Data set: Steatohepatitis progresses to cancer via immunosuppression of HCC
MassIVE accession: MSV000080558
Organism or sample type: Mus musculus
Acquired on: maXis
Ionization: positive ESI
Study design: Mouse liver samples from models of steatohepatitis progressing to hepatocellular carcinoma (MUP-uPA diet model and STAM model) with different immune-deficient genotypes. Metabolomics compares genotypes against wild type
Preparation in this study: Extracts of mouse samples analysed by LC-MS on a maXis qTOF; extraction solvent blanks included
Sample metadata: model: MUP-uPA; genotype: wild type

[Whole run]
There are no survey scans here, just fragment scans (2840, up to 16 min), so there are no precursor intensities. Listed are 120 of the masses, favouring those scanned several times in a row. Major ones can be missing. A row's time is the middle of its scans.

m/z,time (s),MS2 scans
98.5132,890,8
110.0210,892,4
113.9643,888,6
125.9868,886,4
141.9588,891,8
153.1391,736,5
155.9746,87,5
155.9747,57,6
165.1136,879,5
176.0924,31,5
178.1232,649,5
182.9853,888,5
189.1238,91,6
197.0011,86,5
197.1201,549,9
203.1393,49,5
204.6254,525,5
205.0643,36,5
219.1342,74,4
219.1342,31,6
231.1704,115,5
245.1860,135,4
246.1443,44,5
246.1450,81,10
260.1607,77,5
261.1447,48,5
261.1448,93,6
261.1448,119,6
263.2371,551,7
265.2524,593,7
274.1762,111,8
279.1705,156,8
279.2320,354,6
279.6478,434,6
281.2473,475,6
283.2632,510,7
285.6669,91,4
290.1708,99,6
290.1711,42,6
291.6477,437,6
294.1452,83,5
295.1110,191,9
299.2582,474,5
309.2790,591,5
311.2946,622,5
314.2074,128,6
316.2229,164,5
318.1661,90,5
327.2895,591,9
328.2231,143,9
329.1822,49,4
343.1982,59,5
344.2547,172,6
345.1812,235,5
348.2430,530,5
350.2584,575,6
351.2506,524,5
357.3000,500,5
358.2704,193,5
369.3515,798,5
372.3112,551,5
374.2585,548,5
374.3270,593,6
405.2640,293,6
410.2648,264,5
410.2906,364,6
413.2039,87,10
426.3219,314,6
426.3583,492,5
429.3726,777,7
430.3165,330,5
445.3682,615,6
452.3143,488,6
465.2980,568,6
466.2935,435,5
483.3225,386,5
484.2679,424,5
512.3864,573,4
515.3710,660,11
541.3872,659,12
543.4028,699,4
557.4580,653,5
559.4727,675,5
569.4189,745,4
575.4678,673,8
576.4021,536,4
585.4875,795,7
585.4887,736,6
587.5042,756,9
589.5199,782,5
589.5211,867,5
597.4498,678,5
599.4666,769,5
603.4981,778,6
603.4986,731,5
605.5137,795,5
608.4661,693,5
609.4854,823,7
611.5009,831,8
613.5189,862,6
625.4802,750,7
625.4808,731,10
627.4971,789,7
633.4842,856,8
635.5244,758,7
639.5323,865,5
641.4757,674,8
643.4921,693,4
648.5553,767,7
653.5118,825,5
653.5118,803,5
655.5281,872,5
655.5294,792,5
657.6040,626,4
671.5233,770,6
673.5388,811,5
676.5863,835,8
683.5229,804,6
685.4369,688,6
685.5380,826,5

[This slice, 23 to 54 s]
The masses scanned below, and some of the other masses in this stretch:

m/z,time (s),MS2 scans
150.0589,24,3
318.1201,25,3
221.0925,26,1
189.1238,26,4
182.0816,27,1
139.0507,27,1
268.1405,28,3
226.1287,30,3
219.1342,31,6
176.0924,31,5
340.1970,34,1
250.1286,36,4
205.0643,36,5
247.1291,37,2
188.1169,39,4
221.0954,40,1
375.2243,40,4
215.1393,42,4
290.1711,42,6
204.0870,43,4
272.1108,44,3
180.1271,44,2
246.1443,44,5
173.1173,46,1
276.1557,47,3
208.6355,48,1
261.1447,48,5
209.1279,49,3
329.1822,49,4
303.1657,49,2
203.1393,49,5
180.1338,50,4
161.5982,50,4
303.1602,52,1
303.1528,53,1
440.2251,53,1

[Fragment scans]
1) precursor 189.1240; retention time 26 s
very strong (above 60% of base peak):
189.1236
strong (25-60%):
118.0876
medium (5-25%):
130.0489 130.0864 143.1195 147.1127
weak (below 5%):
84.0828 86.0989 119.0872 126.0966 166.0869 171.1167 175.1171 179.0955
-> Ion C8H17N2O3+, likely [M+H]+ of C8H16N2O3; structure open. This scan alone may not settle the call.
Chance of each structure for C8H16N2O3 [M+H]+: 13% 2-(3-aminopropanoylamino)-3-methylbutanoic acid, CC(C)C(NC(=O)CCN)C(=O)O; 4% Ala-Val, CC(N)C(=O)NC(C(=O)O)C(C)C; 83% not listed
Peak formulas, by exact mass: m/z 118.0876 C5H12NO2+ (loss of C3H5NO); m/z 130.0864 C6H12NO2+ (loss of C2H5NO); m/z 147.1127 C6H15N2O2+ (loss of C2H2O); m/z 189.1236 C8H17N2O3+ precursor

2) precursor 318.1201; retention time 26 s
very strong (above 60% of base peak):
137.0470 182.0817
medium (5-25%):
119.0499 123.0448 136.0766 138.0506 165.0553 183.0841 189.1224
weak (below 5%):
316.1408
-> Low-mass fragments fit 136.0766 C8H10NO+, 123.0448 C7H7O2+. Often a marker: 136.0766 (tyrosine immonium); isomers are possible. Ranked ion formulas (unconfirmed): C14H24NO3S2+, score 0.09.

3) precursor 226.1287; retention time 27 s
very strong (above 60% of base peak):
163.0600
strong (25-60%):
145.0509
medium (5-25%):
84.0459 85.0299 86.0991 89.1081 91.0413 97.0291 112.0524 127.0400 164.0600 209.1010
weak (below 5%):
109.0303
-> Ion formula probably C8H20NO6+. This scan alone may not settle the call.
Peak formulas, by exact mass: m/z 91.0413 C6H5N+•; m/z 97.0291 C5H5O2+; m/z 127.0400 C6H7O3+; m/z 145.0509 C6H9O4+; m/z 163.0600 C6H11O5+

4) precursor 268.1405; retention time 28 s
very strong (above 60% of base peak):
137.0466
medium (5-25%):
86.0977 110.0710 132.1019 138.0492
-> Low-mass fragments fit 110.0710 C5H8N3+. Often a marker: 110.0710 (histidine immonium); isomers are possible. Ranked ion formulas (unconfirmed): C11H18N5O3+, score 0.39.

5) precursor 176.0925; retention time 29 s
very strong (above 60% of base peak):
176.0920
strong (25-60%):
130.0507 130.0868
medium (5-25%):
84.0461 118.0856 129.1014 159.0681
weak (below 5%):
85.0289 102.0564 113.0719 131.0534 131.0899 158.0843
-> [M+H]+ of C7H13NO4; best candidate, uncertain: Poly(gamma-ethyl L-glutamate), CCOC(=O)CCC(N)C(=O)O. This scan alone may not settle the call.
Chance of each structure for C7H13NO4 [M+H]+: 60% Poly(gamma-ethyl L-glutamate), CCOC(=O)CCC(N)C(=O)O; 40% not listed
Peak formulas, by exact mass: m/z 85.0289 C4H5O2+ (loss of C3H9NO2); m/z 130.0507 C5H8NO3+ (loss of C2H6O); m/z 130.0868 C6H12NO2+ (loss of CH2O2); m/z 176.0920 C7H14NO4+ precursor

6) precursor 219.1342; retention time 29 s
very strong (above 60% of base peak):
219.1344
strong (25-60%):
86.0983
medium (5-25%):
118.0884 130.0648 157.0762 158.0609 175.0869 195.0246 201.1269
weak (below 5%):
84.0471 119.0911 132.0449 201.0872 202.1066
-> Ion formula probably C9H19N2O4+.

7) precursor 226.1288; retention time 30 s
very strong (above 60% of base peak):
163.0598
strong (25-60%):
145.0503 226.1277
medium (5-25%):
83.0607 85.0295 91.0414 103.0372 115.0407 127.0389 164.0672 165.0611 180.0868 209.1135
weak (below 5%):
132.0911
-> [M+NH4]+ of C8H16O6; a weak lead is Eleutheroside C, CCOC1OC(CO)C(O)C(O)C1O or something close to it.
Peak formulas, by exact mass: m/z 85.0295 C4H5O2+; m/z 127.0389 C6H7O3+; m/z 145.0503 C6H9O4+; m/z 163.0598 C6H11O5+; m/z 180.0868 C6H14NO5+ (loss of C2H6O); m/z 226.1277 C8H20NO6+ precursor

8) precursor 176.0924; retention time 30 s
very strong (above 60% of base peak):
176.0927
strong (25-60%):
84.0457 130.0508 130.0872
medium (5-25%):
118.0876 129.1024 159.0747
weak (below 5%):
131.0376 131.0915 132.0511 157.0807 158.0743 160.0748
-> [M+H]+ of C7H13NO4; best candidate, uncertain: Poly(gamma-ethyl L-glutamate), CCOC(=O)CCC(N)C(=O)O. This scan alone may not settle the call.
Chance of each structure for C7H13NO4 [M+H]+: 54% Poly(gamma-ethyl L-glutamate), CCOC(=O)CCC(N)C(=O)O; 4% 2-(ethylamino)pentanedioic acid, CCNC(CCC(=O)O)C(=O)O; 3% 4-amino-5-ethoxy-5-oxopentanoic acid, CCOC(=O)C(N)CCC(=O)O; 39% not listed
Peak formulas, by exact mass: m/z 118.0876 C5H12NO2+ (loss of C2H2O2); m/z 130.0508 C5H8NO3+ (loss of C2H6O); m/z 130.0872 C6H12NO2+ (loss of CH2O2); m/z 176.0927 C7H14NO4+ precursor

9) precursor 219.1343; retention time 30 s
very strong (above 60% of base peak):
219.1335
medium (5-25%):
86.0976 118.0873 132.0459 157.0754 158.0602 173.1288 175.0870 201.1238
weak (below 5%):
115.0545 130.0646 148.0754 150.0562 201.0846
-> Ion formula probably C9H19N2O4+. This scan alone may not settle the call.

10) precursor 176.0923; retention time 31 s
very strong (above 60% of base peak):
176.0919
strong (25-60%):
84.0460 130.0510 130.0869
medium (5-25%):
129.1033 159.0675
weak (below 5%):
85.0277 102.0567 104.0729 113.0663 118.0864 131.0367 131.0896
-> [M+H]+ of C7H13NO4; best candidate, uncertain: Poly(gamma-ethyl L-glutamate), CCOC(=O)CCC(N)C(=O)O. This scan alone may not settle the call.
Chance of each structure for C7H13NO4 [M+H]+: 54% Poly(gamma-ethyl L-glutamate), CCOC(=O)CCC(N)C(=O)O; 4% 2-(ethylamino)pentanedioic acid, CCNC(CCC(=O)O)C(=O)O; 3% 4-amino-5-ethoxy-5-oxopentanoic acid, CCOC(=O)C(N)CCC(=O)O; 39% not listed
Peak formulas, by exact mass: m/z 118.0864 C5H12NO2+ (loss of C2H2O2); m/z 130.0510 C5H8NO3+ (loss of C2H6O); m/z 130.0869 C6H12NO2+ (loss of CH2O2); m/z 176.0919 C7H14NO4+ precursor

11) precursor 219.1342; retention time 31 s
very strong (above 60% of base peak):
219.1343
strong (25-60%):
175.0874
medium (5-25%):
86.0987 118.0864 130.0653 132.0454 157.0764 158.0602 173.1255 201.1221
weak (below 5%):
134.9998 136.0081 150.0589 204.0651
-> Ion formula probably C9H19N2O4+.

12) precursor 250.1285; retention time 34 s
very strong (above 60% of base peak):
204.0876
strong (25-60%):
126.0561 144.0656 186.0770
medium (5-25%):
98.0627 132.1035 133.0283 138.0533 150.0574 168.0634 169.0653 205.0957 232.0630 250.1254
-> [M+H]+ of C10H19NO6; best candidate, uncertain: CCOC1OC(CO)C(O)C(O)C1NC(C)=O. Likely class: Organooxygen compounds.
Chance of each structure for C10H19NO6 [M+H]+: 57% CCOC1OC(CO)C(O)C(O)C1NC(C)=O; 43% not listed
Peak formulas, by exact mass: m/z 126.0561 C6H8NO2+; m/z 133.0283 C8H5O2+; m/z 144.0656 C6H10NO3+; m/z 186.0770 C8H12NO4+; m/z 204.0876 C8H14NO5+ (loss of C2H6O)

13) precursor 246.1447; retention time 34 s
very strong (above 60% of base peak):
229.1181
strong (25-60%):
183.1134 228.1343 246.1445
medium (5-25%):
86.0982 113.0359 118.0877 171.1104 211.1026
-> Ion C10H20N3O4+, likely [M+H]+ of C10H19N3O4; structure open. This scan alone may not settle the call.
Chance of each structure for C10H19N3O4 [M+H]+: 19% Asparaginyl-Isoleucine, CCC(C)C(NC(=O)C(N)CC(N)=O)C(=O)O; 81% not listed
Peak formulas, by exact mass: m/z 113.0359 C4H5N2O2+; m/z 183.1134 C9H15N2O2+ (loss of CH5NO2); m/z 228.1343 C10H18N3O3+ (loss of H2O); m/z 229.1181 C10H17N2O4+ (loss of NH3); m/z 246.1445 C10H20N3O4+ precursor

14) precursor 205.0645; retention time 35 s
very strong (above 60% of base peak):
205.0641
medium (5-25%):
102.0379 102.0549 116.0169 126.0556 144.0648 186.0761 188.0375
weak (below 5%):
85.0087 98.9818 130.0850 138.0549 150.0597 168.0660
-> Ion C7H13N2O3S+, likely [M+H]+ of C7H12N2O3S; structure open.

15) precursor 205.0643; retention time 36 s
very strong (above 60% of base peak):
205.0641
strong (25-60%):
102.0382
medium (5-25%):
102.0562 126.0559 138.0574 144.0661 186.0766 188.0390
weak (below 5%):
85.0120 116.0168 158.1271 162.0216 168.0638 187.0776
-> Ion C7H13N2O3S+, likely [M+H]+ of C7H12N2O3S; structure open. This scan alone may not settle the call.
Peak formulas, by exact mass: m/z 102.0382 C4H8NS+; m/z 102.0562 C4H8NO2+; m/z 116.0168 C4H6NOS+ (loss of C3H7NO2); m/z 126.0559 C6H8NO2+ (loss of CH5NOS); m/z 144.0661 C6H10NO3+ (loss of CH3NS); m/z 162.0216 C5H8NO3S+ (loss of C2H5N); m/z 188.0390 C7H10NO3S+ (loss of NH3); m/z 205.0641 C7H13N2O3S+ precursor

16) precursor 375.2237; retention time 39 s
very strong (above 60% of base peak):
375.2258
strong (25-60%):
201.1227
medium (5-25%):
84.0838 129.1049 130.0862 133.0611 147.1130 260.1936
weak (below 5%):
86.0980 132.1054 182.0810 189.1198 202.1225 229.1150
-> Ion formula probably C16H31N4O6+. This scan alone may not settle the call.

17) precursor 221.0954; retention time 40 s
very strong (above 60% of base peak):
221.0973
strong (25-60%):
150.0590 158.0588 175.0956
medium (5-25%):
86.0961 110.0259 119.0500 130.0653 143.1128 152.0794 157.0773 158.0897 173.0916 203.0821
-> Ion formula probably C8H17N2O3S+.

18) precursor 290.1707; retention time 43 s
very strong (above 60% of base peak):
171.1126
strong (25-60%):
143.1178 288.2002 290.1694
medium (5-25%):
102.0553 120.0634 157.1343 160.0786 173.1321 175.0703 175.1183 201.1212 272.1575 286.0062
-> Ion C12H24N3O5+, likely [M+H]+ of C12H23N3O5; structure open.
Chance of each structure for C12H23N3O5 [M+H]+: 14% Ala-Val-Thr, CC(N)C(=O)NC(C(=O)NC(C(=O)O)C(C)O)C(C)C; 8% Gly-Ile-Thr, CCC(C)C(NC(=O)CN)C(=O)NC(C(=O)O)C(C)O; 8% Gly-Leu-Thr, CC(C)CC(NC(=O)CN)C(=O)NC(C(=O)O)C(C)O; 70% not listed
Peak formulas, by exact mass: m/z 102.0553 C4H8NO2+; m/z 143.1178 C7H15N2O+; m/z 157.1343 C8H17N2O+; m/z 171.1126 C8H15N2O2+; m/z 290.1694 C12H24N3O5+ precursor

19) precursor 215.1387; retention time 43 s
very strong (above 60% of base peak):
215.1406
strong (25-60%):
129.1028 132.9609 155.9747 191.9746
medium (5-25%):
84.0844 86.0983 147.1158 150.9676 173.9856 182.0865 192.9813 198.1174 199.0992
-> Ion formula probably C10H19N2O3+. This scan alone may not settle the call. Some main peaks are unassigned, so the spectrum may be mixed.

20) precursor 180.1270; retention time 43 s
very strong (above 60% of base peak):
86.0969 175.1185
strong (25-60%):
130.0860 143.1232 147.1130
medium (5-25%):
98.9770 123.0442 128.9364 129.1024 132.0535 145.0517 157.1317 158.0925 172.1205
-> Low-mass fragments fit 86.0969 C5H12N+. Often a marker: 86.0969 (leucine or isoleucine immonium); isomers are possible.

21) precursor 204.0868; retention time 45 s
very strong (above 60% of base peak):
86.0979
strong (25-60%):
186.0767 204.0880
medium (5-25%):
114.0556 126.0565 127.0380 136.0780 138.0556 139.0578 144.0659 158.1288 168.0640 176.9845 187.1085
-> Ion formula C8H14NO5+; adduct and structure open. This scan alone may not settle the call.

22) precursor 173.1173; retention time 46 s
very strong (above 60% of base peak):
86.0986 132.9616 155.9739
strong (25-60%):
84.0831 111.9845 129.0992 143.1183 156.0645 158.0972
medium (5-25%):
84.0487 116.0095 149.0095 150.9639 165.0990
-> Ion formula probably C9H17O3+. May be an in-source fragment. Some main peaks are unassigned, so the spectrum may be mixed.

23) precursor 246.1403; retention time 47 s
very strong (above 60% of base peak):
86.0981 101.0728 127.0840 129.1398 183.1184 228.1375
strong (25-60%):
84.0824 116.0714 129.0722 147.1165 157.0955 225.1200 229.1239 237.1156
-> Low-mass fragments fit 129.1398 C7H17N2+.

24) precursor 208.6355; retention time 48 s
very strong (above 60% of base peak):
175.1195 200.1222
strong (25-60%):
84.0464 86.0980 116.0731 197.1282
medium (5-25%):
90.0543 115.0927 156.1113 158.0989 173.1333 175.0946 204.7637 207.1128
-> Unknown.

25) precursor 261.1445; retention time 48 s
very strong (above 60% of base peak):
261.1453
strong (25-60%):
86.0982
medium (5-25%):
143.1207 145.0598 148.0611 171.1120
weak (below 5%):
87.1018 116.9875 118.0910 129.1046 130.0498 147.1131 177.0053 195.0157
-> Ion C11H21N2O5+, likely [M+H]+ of C11H20N2O5; structure open.

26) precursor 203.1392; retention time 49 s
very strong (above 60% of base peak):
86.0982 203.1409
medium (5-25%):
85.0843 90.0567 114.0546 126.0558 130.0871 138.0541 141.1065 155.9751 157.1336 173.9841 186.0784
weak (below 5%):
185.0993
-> Ion C9H19N2O3+, likely [M+H]+ of C9H18N2O3; structure open. Some main peaks are unassigned, so the spectrum may be mixed.

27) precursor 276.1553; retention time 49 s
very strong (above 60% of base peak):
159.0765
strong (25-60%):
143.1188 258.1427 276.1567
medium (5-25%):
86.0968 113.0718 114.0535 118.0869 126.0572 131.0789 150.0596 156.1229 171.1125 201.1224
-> Ion formula probably C11H22N3O5+.
Peak formulas, by exact mass: m/z 86.0968 C5H12N+; m/z 113.0718 C5H9N2O+; m/z 118.0869 C5H12NO2+; m/z 143.1188 C7H15N2O+; m/z 159.0765 C6H11N2O3+; m/z 171.1125 C8H15N2O2+; m/z 276.1567 C11H22N3O5+ precursor

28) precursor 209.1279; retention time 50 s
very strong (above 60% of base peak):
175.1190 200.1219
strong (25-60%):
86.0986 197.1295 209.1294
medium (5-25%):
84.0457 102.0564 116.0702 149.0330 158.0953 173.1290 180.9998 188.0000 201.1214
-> Low-mass fragments fit 116.0702 C5H10NO2+.

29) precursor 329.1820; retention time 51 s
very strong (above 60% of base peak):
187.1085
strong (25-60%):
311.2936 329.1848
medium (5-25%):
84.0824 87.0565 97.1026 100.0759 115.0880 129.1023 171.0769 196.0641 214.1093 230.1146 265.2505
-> Ion formula probably C14H25N4O5+.
Chance of each structure for C14H24N4O5 [M+H]+: 39% CC(N)C(=O)NC(C)C(=O)N1CCCC1C(=O)NC(C)C(=O)O; 61% not listed
Peak formulas, by exact mass: m/z 87.0565 C3H7N2O+; m/z 100.0759 C5H10NO+; m/z 115.0880 C5H11N2O+; m/z 129.1023 C6H13N2O+; m/z 171.0769 C7H11N2O3+; m/z 187.1085 C8H15N2O3+; m/z 230.1146 C9H16N3O4+ (loss of C5H9NO); m/z 329.1848 C14H25N4O5+ precursor

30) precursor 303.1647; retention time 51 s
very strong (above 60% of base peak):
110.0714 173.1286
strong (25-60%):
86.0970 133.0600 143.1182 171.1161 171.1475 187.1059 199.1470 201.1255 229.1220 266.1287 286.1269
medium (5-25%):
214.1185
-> Low-mass fragments fit 110.0714 C5H8N3+, 86.0970 C5H12N+. Often a marker: 110.0714 (histidine immonium), 86.0970 (leucine or isoleucine immonium); isomers are possible.

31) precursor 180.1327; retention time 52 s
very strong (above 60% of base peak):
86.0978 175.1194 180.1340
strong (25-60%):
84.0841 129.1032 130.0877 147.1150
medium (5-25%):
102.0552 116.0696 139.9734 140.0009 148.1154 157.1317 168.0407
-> No confident match or formula.

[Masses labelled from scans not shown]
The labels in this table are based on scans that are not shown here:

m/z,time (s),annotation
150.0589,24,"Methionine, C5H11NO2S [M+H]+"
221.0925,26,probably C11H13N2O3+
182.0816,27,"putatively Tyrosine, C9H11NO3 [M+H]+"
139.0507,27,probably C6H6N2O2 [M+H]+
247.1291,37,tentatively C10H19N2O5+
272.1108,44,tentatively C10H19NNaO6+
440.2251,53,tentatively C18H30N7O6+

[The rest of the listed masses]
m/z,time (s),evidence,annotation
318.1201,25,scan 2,unassigned
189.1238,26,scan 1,probably C8H16N2O3 [M+H]+
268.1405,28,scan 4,unassigned
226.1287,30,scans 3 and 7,"tentatively Eleutheroside C or an isomer, C8H16O6 [M+NH4]+"
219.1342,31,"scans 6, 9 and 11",tentatively C9H19N2O4+
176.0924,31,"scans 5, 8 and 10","tentatively Poly(gamma-ethyl L-glutamate), C7H13NO4 [M+H]+"
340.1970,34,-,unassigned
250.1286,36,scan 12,"tentatively CCOC1OC(CO)C(O)C(O)C1NC(C)=O, C10H19NO6 [M+H]+"
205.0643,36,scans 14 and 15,probably C7H12N2O3S [M+H]+
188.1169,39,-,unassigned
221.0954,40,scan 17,tentatively C8H17N2O3S+
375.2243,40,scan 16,tentatively C16H31N4O6+
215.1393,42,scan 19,tentatively C10H19N2O3+ (the spectrum may be mixed)
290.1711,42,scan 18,probably C12H23N3O5 [M+H]+
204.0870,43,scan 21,probably C8H14NO5+
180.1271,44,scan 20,unassigned
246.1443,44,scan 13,probably C10H19N3O4 [M+H]+
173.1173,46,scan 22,tentatively C9H17O3+ (the spectrum may be mixed)
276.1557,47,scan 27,tentatively C11H22N3O5+
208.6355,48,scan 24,unassigned
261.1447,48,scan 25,probably C11H20N2O5 [M+H]+
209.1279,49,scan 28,unassigned
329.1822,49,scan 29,tentatively C14H25N4O5+
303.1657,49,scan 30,unassigned
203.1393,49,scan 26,probably C9H18N2O3 [M+H]+ (the spectrum may be mixed)
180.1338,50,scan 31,unassigned
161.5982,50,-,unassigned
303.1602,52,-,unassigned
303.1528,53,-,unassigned